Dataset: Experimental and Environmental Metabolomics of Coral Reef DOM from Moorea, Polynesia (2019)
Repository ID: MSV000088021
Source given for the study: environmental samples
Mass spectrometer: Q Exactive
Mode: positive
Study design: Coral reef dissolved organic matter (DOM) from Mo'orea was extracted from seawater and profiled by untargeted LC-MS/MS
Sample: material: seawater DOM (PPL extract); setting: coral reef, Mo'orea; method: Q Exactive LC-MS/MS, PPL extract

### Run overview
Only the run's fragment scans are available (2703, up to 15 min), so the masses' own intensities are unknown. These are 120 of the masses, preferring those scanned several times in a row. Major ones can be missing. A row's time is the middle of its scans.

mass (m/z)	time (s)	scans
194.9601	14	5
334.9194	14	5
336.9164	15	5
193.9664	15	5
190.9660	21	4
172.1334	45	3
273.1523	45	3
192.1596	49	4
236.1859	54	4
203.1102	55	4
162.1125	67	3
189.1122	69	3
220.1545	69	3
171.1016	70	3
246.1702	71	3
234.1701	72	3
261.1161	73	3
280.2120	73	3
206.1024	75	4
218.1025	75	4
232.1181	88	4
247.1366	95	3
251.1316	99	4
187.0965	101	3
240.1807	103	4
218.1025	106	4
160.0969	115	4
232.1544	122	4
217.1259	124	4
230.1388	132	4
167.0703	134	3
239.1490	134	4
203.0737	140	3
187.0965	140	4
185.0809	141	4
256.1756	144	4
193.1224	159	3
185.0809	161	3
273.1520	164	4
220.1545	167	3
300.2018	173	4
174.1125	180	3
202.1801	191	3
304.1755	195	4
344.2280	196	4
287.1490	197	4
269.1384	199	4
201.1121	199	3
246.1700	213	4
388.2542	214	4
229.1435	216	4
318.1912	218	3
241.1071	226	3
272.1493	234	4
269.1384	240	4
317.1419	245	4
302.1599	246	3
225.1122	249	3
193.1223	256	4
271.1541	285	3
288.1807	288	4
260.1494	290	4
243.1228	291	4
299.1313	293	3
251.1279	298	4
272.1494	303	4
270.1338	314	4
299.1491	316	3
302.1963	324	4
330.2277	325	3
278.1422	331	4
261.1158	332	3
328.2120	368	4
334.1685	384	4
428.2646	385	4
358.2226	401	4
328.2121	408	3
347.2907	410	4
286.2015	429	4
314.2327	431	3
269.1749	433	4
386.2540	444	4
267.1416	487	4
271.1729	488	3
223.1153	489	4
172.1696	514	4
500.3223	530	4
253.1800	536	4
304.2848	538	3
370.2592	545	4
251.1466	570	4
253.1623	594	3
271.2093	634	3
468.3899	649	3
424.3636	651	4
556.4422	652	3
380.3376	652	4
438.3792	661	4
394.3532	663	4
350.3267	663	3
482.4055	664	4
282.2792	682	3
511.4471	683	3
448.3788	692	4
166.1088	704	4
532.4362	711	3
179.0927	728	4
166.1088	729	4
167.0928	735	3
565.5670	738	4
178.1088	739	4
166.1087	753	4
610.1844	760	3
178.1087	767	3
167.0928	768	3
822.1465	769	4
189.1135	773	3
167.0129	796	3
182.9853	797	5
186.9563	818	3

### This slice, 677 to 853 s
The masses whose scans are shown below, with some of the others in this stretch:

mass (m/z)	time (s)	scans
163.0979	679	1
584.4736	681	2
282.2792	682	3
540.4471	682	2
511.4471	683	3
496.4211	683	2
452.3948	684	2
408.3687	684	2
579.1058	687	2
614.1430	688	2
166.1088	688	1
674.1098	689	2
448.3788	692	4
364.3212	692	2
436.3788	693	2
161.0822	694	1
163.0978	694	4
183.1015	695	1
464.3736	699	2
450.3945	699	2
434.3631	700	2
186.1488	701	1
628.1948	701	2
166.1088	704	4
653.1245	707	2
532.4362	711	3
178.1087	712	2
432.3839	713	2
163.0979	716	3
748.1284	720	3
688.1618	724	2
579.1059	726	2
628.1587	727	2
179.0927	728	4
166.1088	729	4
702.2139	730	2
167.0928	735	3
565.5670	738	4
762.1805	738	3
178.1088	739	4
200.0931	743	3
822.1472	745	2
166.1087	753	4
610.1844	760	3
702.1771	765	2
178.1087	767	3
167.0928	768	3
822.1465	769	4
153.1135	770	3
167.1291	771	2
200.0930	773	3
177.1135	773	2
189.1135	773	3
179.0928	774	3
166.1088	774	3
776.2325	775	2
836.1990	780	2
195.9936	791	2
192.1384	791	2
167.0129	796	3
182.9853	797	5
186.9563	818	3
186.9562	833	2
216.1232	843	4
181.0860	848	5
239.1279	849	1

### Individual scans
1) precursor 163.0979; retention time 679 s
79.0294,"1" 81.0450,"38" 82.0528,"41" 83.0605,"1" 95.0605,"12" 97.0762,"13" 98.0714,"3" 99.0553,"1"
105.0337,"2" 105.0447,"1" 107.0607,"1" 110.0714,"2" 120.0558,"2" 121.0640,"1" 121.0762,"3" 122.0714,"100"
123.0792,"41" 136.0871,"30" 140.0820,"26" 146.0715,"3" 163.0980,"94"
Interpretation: Ion formula C8H11N4+; adduct and structure open.
Fragment ions:
81.0450 = C4H5N2+ (loss of C4H6N2)
95.0605 = C5H7N2+ (loss of C3H4N2)
97.0762 = C5H9N2+ (loss of C3H2N2)
122.0714 = C6H8N3+ (loss of C2H3N)
136.0871 = C7H10N3+ (loss of HCN)
163.0980 = C8H11N4+ (precursor)

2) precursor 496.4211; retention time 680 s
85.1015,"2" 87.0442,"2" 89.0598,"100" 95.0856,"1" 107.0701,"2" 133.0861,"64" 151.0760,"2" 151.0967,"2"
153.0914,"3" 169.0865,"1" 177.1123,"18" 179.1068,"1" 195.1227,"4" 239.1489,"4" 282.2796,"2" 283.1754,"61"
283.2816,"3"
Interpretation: Likely formula C26H54O7 ([M+NH4]+, ion C26H58NO7+). Class: Organooxygen compounds.
Fragment ions:
195.1227 = C8H19O5+
283.1754 = C12H27O7+

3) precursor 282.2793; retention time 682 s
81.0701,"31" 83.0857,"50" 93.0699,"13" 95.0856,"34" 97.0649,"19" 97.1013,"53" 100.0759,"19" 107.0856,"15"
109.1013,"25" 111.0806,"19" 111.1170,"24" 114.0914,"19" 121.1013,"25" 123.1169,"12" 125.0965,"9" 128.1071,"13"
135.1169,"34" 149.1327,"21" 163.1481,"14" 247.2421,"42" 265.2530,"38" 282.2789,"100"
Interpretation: Ion formula C18H36NO+; adduct and structure open. Class: Fatty Acyls.
Fragment ions:
81.0701 = C6H9+
83.0857 = C6H11+
93.0699 = C7H9+
95.0856 = C7H11+
97.0649 = C6H9O+
97.1013 = C7H13+
100.0759 = C5H10NO+
107.0856 = C8H11+
109.1013 = C8H13+
111.0806 = C7H11O+
111.1170 = C8H15+
114.0914 = C6H12NO+
123.1169 = C9H15+
125.0965 = C8H13O+
128.1071 = C7H14NO+
135.1169 = C10H15+
149.1327 = C11H17+
247.2421 = C18H31+ (loss of H2O + NH3)
265.2530 = C18H33O+ (loss of NH3)
282.2789 = C18H36NO+ (precursor)

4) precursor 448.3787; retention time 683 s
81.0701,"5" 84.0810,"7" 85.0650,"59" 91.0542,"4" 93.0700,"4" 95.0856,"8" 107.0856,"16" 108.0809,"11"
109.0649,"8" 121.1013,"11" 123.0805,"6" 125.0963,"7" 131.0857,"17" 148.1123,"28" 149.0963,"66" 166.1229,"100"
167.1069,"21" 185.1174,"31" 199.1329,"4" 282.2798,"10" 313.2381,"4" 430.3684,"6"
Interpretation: Ion formula C28H50NO3+; adduct and structure open.
Fragment ions:
81.0701 = C6H9+
84.0810 = C5H10N+
85.0650 = C5H9O+
93.0700 = C7H9+
95.0856 = C7H11+
107.0856 = C8H11+
108.0809 = C7H10N+
109.0649 = C7H9O+
125.0963 = C8H13O+
131.0857 = C10H11+
148.1123 = C10H14N+
166.1229 = C10H16NO+
167.1069 = C10H15O2+
185.1174 = C10H17O3+
199.1329 = C11H19O3+
282.2798 = C18H36NO+
430.3684 = C28H48NO2+ (loss of H2O)

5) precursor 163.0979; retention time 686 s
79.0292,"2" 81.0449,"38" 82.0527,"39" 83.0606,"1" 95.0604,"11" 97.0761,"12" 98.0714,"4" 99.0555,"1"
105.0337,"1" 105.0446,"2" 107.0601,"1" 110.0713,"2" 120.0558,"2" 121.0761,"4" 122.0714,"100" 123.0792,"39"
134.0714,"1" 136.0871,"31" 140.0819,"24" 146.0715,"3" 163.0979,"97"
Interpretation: Ion formula C8H11N4+; adduct and structure open.
Fragment ions:
81.0449 = C4H5N2+ (loss of C4H6N2)
95.0604 = C5H7N2+ (loss of C3H4N2)
97.0761 = C5H9N2+ (loss of C3H2N2)
121.0761 = C7H9N2+ (loss of CH2N2)
122.0714 = C6H8N3+ (loss of C2H3N)
136.0871 = C7H10N3+ (loss of HCN)
163.0979 = C8H11N4+ (precursor)

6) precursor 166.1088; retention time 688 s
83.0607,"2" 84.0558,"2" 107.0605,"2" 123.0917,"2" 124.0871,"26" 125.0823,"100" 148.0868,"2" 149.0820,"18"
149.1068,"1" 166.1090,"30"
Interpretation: Ion formula C7H12N5+; adduct and structure open.
Fragment ions:
124.0871 = C6H10N3+ (loss of CH2N2)
125.0823 = C5H9N4+ (loss of C2H3N)
149.0820 = C7H9N4+ (loss of NH3)
166.1090 = C7H12N5+ (precursor)

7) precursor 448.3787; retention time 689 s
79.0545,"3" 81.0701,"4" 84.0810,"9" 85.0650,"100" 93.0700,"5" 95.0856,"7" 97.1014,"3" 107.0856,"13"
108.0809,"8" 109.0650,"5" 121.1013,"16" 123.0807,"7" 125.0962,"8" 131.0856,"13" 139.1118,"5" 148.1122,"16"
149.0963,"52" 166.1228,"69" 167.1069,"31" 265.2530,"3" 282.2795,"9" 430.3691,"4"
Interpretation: Ion formula C28H50NO3+; adduct and structure open.
Fragment ions:
81.0701 = C6H9+
84.0810 = C5H10N+
85.0650 = C5H9O+
93.0700 = C7H9+
95.0856 = C7H11+
107.0856 = C8H11+
108.0809 = C7H10N+
109.0650 = C7H9O+
125.0962 = C8H13O+
131.0856 = C10H11+
139.1118 = C9H15O+
148.1122 = C10H14N+
166.1228 = C10H16NO+
167.1069 = C10H15O2+
282.2795 = C18H36NO+
430.3691 = C28H48NO2+ (loss of H2O)

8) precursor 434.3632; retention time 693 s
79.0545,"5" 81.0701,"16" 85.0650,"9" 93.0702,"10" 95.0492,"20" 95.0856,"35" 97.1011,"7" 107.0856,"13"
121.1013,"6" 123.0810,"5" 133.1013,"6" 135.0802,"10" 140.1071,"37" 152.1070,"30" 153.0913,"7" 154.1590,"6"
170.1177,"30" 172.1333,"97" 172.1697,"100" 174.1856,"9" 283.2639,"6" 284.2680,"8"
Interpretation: Likely formula C27H47NO3 ([M+H]+, ion C27H48NO3+).
Fragment ions:
79.0545 = C6H7+
81.0701 = C6H9+
85.0650 = C5H9O+
93.0702 = C7H9+
95.0492 = C6H7O+
95.0856 = C7H11+
97.1011 = C7H13+
107.0856 = C8H11+
133.1013 = C10H13+
140.1071 = C8H14NO+
152.1070 = C9H14NO+
153.0913 = C9H13O2+
154.1590 = C10H20N+
170.1177 = C9H16NO2+
172.1333 = C9H18NO2+
172.1697 = C10H22NO+
174.1856 = C10H24NO+
283.2639 = C18H35O2+

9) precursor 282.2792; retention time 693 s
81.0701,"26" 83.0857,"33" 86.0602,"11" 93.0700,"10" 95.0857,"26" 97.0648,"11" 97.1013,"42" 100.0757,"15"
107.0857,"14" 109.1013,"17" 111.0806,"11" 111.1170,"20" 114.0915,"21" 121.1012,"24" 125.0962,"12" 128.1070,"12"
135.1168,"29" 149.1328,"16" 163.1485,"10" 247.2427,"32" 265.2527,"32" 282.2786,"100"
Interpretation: C18H35NO, seen as [M+H]+: FA 18:1 amide. Double-bond position and branching are not determined. Belongs to fatty acid amide.
Fragment ions:
81.0701 = C6H9+
83.0857 = C6H11+
86.0602 = C4H8NO+
93.0700 = C7H9+
95.0857 = C7H11+
97.0648 = C6H9O+
97.1013 = C7H13+
100.0757 = C5H10NO+
107.0857 = C8H11+
109.1013 = C8H13+
111.0806 = C7H11O+
111.1170 = C8H15+
114.0915 = C6H12NO+
125.0962 = C8H13O+
128.1070 = C7H14NO+
135.1168 = C10H15+
149.1328 = C11H17+
247.2427 = C18H31+ (loss of H2O + NH3)
265.2527 = C18H33O+ (loss of NH3)
282.2786 = C18H36NO+ (precursor)

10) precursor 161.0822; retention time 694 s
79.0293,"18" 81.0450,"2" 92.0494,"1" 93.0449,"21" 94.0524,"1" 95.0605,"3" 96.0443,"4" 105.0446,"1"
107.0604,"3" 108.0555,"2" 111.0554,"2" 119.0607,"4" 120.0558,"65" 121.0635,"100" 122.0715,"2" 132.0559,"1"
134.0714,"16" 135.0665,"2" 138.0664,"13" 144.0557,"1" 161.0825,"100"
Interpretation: Ion formula C8H9N4+; adduct and structure open.
Fragment ions:
79.0293 = C4H3N2+ (loss of C4H6N2)
93.0449 = C5H5N2+ (loss of C3H4N2)
119.0607 = C7H7N2+ (loss of CH2N2)
120.0558 = C6H6N3+ (loss of C2H3N)
121.0635 = C6H7N3+•
134.0714 = C7H8N3+ (loss of HCN)
161.0825 = C8H9N4+ (precursor)

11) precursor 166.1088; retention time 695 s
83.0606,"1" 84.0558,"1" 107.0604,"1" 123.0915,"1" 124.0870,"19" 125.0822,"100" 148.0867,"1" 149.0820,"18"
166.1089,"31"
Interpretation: Ion formula C7H12N5+; adduct and structure open.
Fragment ions:
124.0870 = C6H10N3+ (loss of CH2N2)
125.0822 = C5H9N4+ (loss of C2H3N)
149.0820 = C7H9N4+ (loss of NH3)
166.1089 = C7H12N5+ (precursor)

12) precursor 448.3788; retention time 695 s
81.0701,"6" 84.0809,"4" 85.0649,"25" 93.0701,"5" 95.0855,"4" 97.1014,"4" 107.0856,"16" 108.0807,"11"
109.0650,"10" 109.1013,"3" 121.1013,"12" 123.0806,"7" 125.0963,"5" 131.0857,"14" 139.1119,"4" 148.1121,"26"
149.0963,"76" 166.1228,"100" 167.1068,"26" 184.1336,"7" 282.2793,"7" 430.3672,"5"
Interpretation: Ion formula C28H50NO3+; adduct and structure open.
Fragment ions:
81.0701 = C6H9+
85.0649 = C5H9O+
93.0701 = C7H9+
95.0855 = C7H11+
107.0856 = C8H11+
108.0807 = C7H10N+
109.0650 = C7H9O+
125.0963 = C8H13O+
131.0857 = C10H11+
148.1121 = C10H14N+
166.1228 = C10H16NO+
167.1068 = C10H15O2+
184.1336 = C10H18NO2+
282.2793 = C18H36NO+
430.3672 = C28H48NO2+ (loss of H2O)

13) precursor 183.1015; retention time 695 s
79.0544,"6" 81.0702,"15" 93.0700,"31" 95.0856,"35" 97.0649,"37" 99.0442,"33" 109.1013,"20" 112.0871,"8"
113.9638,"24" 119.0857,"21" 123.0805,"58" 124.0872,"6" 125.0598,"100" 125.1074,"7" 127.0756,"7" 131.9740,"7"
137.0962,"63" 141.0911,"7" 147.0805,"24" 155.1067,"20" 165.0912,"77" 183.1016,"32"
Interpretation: Ion formula C10H15O3+; adduct and structure open.
Fragment ions:
79.0544 = C6H7+
81.0702 = C6H9+
93.0700 = C7H9+ (loss of C3H6O3)
95.0856 = C7H11+ (loss of C3H4O3)
97.0649 = C6H9O+ (loss of C4H6O2)
99.0442 = C5H7O2+ (loss of C5H8O)
109.1013 = C8H13+ (loss of C2H2O3)
119.0857 = C9H11+ (loss of CH2O2 + H2O)
125.0598 = C7H9O2+ (loss of C3H6O)
127.0756 = C7H11O2+ (loss of C3H4O)
137.0962 = C9H13O+ (loss of CH2O2)
141.0911 = C8H13O2+ (loss of C2H2O)
147.0805 = C10H11O+ (loss of 2 H2O)
155.1067 = C9H15O2+ (loss of CO)
165.0912 = C10H13O2+ (loss of H2O)
183.1016 = C10H15O3+ (precursor)

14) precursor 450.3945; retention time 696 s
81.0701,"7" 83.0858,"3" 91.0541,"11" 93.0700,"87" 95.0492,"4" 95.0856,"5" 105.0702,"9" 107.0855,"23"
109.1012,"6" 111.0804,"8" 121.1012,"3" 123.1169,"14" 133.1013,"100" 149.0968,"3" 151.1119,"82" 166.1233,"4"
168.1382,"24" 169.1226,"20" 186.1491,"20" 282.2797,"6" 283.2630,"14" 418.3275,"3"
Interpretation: Ion formula C28H52NO3+; adduct and structure open.
Fragment ions:
81.0701 = C6H9+
91.0541 = C7H7+
93.0700 = C7H9+
95.0492 = C6H7O+
95.0856 = C7H11+
105.0702 = C8H9+
107.0855 = C8H11+
109.1012 = C8H13+
111.0804 = C7H11O+
123.1169 = C9H15+
133.1013 = C10H13+
151.1119 = C10H15O+
168.1382 = C10H18NO+
169.1226 = C10H17O2+
186.1491 = C10H20NO2+
282.2797 = C18H36NO+
283.2630 = C18H35O2+

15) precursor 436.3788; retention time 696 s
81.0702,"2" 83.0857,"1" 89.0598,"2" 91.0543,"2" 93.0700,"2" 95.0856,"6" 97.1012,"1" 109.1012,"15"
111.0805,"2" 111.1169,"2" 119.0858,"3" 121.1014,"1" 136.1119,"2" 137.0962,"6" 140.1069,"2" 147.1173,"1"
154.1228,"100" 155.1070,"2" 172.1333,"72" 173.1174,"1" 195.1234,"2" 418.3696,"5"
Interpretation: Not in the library, but it fragments like FA 18:1 amide of gamma-aminobutyric acid offset by +68.0626 = +C5H8. So [M+H]+ of C27H49NO3. The scaffold is a hypothesis.
Fragment ions:
81.0702 = C6H9+
83.0857 = C6H11+
93.0700 = C7H9+
95.0856 = C7H11+
97.1012 = C7H13+
109.1012 = C8H13+
137.0962 = C9H13O+
147.1173 = C11H15+
154.1228 = C9H16NO+
155.1070 = C9H15O2+
172.1333 = C9H18NO2+

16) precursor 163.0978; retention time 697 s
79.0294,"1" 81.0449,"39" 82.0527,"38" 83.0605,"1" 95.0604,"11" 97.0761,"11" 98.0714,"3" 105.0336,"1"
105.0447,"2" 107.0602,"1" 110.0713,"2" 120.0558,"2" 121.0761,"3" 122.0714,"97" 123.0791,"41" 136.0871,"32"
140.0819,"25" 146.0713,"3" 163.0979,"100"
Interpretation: Ion formula C8H11N4+; adduct and structure open.
Fragment ions:
81.0449 = C4H5N2+ (loss of C4H6N2)
95.0604 = C5H7N2+ (loss of C3H4N2)
97.0761 = C5H9N2+ (loss of C3H2N2)
122.0714 = C6H8N3+ (loss of C2H3N)
136.0871 = C7H10N3+ (loss of HCN)
163.0979 = C8H11N4+ (precursor)

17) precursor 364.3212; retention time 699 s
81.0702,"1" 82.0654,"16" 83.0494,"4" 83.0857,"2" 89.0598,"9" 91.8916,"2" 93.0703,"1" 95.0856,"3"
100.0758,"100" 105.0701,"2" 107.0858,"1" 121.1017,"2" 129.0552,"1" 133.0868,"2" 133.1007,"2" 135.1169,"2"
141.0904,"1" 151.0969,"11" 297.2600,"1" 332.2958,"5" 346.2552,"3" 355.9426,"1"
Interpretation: Ion formula C23H42NO2+; adduct and structure open.
Fragment ions:
82.0654 = C5H8N+
100.0758 = C5H10NO+
332.2958 = C22H38NO+ (loss of CH4O)

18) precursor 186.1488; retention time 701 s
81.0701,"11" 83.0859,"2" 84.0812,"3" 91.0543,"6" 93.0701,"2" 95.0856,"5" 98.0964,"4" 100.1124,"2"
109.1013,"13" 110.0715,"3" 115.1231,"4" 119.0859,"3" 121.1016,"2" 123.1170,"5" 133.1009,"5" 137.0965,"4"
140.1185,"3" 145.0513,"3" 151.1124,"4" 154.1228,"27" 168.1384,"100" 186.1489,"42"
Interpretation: Ion formula C10H20NO2+; adduct and structure open.
Fragment ions:
81.0701 = C6H9+
91.0543 = C7H7+
95.0856 = C7H11+ (loss of C3H9NO2)
98.0964 = C6H12N+ (loss of C4H8O2)
109.1013 = C8H13+ (loss of C2H7NO2)
123.1170 = C9H15+ (loss of CH5NO2)
133.1009 = C10H13+ (loss of 2 H2O + NH3)
137.0965 = C9H13O+
154.1228 = C9H16NO+ (loss of CH4O)
168.1384 = C10H18NO+ (loss of H2O)
186.1489 = C10H20NO2+ (precursor)

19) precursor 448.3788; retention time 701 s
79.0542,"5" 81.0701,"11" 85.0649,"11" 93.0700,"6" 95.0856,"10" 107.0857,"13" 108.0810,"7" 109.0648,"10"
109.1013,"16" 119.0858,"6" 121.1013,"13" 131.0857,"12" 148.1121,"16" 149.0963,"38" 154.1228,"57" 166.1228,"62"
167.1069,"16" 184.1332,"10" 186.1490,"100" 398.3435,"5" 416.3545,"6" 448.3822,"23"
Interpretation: Ion formula C28H50NO3+; adduct and structure open.
Fragment ions:
79.0542 = C6H7+
81.0701 = C6H9+
85.0649 = C5H9O+
93.0700 = C7H9+
95.0856 = C7H11+
107.0857 = C8H11+
108.0810 = C7H10N+
109.0648 = C7H9O+
109.1013 = C8H13+
119.0858 = C9H11+
131.0857 = C10H11+
148.1121 = C10H14N+
154.1228 = C9H16NO+
166.1228 = C10H16NO+
167.1069 = C10H15O2+
184.1332 = C10H18NO2+
186.1490 = C10H20NO2+
448.3822 = C28H50NO3+ (precursor)

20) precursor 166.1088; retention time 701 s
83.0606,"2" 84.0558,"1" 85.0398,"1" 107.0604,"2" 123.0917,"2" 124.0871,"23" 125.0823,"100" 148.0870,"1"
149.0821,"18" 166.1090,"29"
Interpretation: Ion formula C7H12N5+; adduct and structure open.
Fragment ions:
124.0871 = C6H10N3+ (loss of CH2N2)
125.0823 = C5H9N4+ (loss of C2H3N)
149.0821 = C7H9N4+ (loss of NH3)
166.1090 = C7H12N5+ (precursor)

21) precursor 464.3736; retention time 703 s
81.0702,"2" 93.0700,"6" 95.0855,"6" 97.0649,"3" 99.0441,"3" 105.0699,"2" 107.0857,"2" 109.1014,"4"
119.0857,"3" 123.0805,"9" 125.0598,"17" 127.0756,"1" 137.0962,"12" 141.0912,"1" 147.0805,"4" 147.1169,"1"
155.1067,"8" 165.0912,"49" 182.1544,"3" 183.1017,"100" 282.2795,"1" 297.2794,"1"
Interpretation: Ion formula C28H50NO4+; adduct and structure open.
Fragment ions:
93.0700 = C7H9+
95.0855 = C7H11+
125.0598 = C7H9O2+
137.0962 = C9H13O+
147.0805 = C10H11O+
155.1067 = C9H15O2+
165.0912 = C10H13O2+
183.1017 = C10H15O3+

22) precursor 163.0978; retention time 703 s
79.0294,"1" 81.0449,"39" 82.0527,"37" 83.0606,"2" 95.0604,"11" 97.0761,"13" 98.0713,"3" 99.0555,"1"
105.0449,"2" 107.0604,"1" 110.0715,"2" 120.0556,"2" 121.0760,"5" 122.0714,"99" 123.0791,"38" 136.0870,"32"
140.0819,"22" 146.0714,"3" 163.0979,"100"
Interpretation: Ion formula C8H11N4+; adduct and structure open.
Fragment ions:
81.0449 = C4H5N2+ (loss of C4H6N2)
95.0604 = C5H7N2+ (loss of C3H4N2)
97.0761 = C5H9N2+ (loss of C3H2N2)
121.0760 = C7H9N2+ (loss of CH2N2)
122.0714 = C6H8N3+ (loss of C2H3N)
136.0870 = C7H10N3+ (loss of HCN)
163.0979 = C8H11N4+ (precursor)

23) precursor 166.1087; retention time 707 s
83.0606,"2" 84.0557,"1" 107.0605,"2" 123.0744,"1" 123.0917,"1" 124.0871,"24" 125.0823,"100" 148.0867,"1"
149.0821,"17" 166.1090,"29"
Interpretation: Ion formula C7H12N5+; adduct and structure open.
Fragment ions:
124.0871 = C6H10N3+ (loss of CH2N2)
125.0823 = C5H9N4+ (loss of C2H3N)
149.0821 = C7H9N4+ (loss of NH3)
166.1090 = C7H12N5+ (precursor)

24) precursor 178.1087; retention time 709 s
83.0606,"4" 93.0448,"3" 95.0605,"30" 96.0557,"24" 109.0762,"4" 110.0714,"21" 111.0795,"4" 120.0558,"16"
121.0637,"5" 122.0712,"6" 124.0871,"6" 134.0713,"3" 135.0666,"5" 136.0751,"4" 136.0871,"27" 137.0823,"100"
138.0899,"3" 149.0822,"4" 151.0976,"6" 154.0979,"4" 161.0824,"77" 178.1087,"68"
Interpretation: Ion formula C8H12N5+; adduct and structure open.
Fragment ions:
95.0605 = C5H7N2+ (loss of C3H5N3)
96.0557 = C4H6N3+ (loss of C4H6N2)
109.0762 = C6H9N2+ (loss of C2H3N3)
110.0714 = C5H8N3+ (loss of C3H4N2)
120.0558 = C6H6N3+ (loss of C2H6N2)
122.0712 = C6H8N3+ (loss of C2H4N2)
124.0871 = C6H10N3+ (loss of C2H2N2)
136.0871 = C7H10N3+ (loss of CH2N2)
137.0823 = C6H9N4+ (loss of C2H3N)
151.0976 = C7H11N4+ (loss of HCN)
161.0824 = C8H9N4+ (loss of NH3)
178.1087 = C8H12N5+ (precursor)

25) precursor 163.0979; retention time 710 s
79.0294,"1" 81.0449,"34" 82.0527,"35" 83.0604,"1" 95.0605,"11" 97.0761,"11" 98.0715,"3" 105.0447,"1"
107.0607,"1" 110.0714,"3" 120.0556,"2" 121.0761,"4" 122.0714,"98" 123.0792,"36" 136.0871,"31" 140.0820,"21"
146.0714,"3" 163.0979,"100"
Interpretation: Ion formula C8H11N4+; adduct and structure open.
Fragment ions:
81.0449 = C4H5N2+ (loss of C4H6N2)
95.0605 = C5H7N2+ (loss of C3H4N2)
97.0761 = C5H9N2+ (loss of C3H2N2)
121.0761 = C7H9N2+ (loss of CH2N2)
122.0714 = C6H8N3+ (loss of C2H3N)
136.0871 = C7H10N3+ (loss of HCN)
163.0979 = C8H11N4+ (precursor)

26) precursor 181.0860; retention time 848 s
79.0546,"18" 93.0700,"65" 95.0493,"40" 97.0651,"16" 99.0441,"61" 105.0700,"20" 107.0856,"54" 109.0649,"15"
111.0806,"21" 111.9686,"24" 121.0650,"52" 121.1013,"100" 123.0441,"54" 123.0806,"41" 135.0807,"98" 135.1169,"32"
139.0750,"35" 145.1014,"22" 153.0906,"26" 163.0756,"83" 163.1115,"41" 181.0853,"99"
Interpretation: Ion formula C10H13O3+; adduct and structure open.
Fragment ions:
79.0546 = C6H7+
93.0700 = C7H9+ (loss of C3H4O3)
95.0493 = C6H7O+ (loss of C4H6O2)
97.0651 = C6H9O+ (loss of C4H4O2)
99.0441 = C5H7O2+ (loss of C5H6O)
105.0700 = C8H9+ (loss of C2H4O3)
107.0856 = C8H11+ (loss of C2H2O3)
109.0649 = C7H9O+ (loss of C3H4O2)
111.0806 = C7H11O+ (loss of C3H2O2)
121.0650 = C8H9O+ (loss of C2H4O2)
123.0441 = C7H7O2+ (loss of C3H6O)
139.0750 = C8H11O2+ (loss of C2H2O)
153.0906 = C9H13O2+ (loss of CO)
163.0756 = C10H11O2+ (loss of H2O)
181.0853 = C10H13O3+ (precursor)

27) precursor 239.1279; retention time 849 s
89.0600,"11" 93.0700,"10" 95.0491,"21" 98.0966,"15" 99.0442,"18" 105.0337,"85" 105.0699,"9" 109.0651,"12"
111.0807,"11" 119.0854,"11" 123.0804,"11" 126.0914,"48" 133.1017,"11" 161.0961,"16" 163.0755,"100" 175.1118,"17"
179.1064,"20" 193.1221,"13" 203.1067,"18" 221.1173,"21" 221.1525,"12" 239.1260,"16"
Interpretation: Likely formula C13H18O4 ([M+H]+, ion C13H19O4+).
Fragment ions:
89.0600 = C4H9O2+
93.0700 = C7H9+
95.0491 = C6H7O+
99.0442 = C5H7O2+
105.0337 = C7H5O+
105.0699 = C8H9+
109.0651 = C7H9O+
111.0807 = C7H11O+
119.0854 = C9H11+
133.1017 = C10H13+
161.0961 = C11H13O+ (loss of C2H6O3)
163.0755 = C10H11O2+ (loss of C3H8O2)
175.1118 = C12H15O+ (loss of CH2O2 + H2O)
179.1064 = C11H15O2+ (loss of C2H4O2)
193.1221 = C12H17O2+ (loss of CH2O2)
203.1067 = C13H15O2+ (loss of 2 H2O)
221.1173 = C13H17O3+ (loss of H2O)
239.1260 = C13H19O4+ (precursor)

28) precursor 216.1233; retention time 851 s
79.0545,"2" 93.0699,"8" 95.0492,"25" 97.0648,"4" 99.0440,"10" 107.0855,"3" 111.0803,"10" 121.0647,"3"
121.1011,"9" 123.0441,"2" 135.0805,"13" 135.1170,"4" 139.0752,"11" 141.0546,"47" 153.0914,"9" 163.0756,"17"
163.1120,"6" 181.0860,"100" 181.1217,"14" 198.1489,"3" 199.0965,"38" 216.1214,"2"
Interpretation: Likely formula C10H14O4 ([M+NH4]+, ion C10H18NO4+).
Fragment ions:
93.0699 = C7H9+
95.0492 = C6H7O+
97.0648 = C6H9O+
99.0440 = C5H7O2+
111.0803 = C7H11O+
139.0752 = C8H11O2+ (loss of C2H7NO2)
141.0546 = C7H9O3+ (loss of C3H9NO)
153.0914 = C9H13O2+ (loss of CH5NO2)
163.0756 = C10H11O2+ (loss of 2 H2O + NH3)
181.0860 = C10H13O3+ (loss of H2O + NH3)
199.0965 = C10H15O4+ (loss of NH3)
216.1214 = C10H18NO4+ (precursor)

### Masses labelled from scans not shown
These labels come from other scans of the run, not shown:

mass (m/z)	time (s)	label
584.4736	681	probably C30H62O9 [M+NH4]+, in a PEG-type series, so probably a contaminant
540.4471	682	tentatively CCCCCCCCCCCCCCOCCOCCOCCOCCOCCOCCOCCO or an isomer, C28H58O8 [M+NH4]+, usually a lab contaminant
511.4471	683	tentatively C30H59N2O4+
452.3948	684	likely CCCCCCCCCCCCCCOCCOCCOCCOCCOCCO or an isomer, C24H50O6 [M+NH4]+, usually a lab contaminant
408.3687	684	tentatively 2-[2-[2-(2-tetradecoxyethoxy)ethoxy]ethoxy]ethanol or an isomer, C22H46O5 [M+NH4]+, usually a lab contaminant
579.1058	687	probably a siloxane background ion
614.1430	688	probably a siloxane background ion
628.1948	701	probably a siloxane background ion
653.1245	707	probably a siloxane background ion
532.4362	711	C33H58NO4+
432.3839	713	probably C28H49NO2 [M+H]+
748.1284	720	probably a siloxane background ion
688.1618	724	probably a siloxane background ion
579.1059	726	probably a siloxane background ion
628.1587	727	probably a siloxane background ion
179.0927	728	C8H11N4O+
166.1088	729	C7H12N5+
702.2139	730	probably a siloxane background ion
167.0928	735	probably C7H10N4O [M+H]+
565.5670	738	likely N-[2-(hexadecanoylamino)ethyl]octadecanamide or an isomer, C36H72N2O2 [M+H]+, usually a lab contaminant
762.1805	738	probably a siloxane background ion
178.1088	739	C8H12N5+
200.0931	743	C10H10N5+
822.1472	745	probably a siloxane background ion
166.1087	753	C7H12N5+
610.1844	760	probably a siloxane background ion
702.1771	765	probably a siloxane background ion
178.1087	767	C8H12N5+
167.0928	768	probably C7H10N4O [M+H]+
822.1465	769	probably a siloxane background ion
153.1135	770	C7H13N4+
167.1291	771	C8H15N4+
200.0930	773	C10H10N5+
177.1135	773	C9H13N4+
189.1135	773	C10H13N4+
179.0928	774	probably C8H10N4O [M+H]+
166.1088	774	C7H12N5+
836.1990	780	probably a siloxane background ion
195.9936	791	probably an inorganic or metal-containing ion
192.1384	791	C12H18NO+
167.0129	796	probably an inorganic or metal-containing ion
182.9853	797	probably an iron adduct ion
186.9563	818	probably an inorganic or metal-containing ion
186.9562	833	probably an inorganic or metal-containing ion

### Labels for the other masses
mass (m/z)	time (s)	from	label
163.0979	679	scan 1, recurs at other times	C8H11N4+ (perhaps background, or a peak's tail)
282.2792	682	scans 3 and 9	putatively FA 18:1 amide, C18H35NO [M+H]+, usually a lab contaminant
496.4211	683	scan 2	probably C26H54O7 [M+NH4]+, in a PEG-type series, so probably a contaminant
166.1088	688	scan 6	C7H12N5+
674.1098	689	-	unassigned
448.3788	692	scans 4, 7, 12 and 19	C28H50NO3+
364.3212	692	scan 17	C23H42NO2+
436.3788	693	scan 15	probably C27H49NO3 [M+H]+
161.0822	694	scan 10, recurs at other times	C8H9N4+ (perhaps background, or a peak's tail)
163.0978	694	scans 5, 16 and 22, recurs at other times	C8H11N4+ (perhaps background, or a peak's tail)
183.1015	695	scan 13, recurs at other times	C10H15O3+ (perhaps background, or a peak's tail)
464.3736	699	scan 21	C28H50NO4+
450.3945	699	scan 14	C28H52NO3+
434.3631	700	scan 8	probably C27H47NO3 [M+H]+
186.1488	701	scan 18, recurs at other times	C10H20NO2+ (perhaps background, or a peak's tail)
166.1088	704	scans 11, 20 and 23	C7H12N5+
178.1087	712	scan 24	C8H12N5+
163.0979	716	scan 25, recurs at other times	C8H11N4+ (perhaps background, or a peak's tail)
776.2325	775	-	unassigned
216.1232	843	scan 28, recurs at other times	probably C10H14O4 [M+NH4]+ (perhaps background, or a peak's tail)
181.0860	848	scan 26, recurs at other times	C10H13O3+ (perhaps background, or a peak's tail)
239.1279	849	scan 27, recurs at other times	probably C13H18O4 [M+H]+ (perhaps background, or a peak's tail)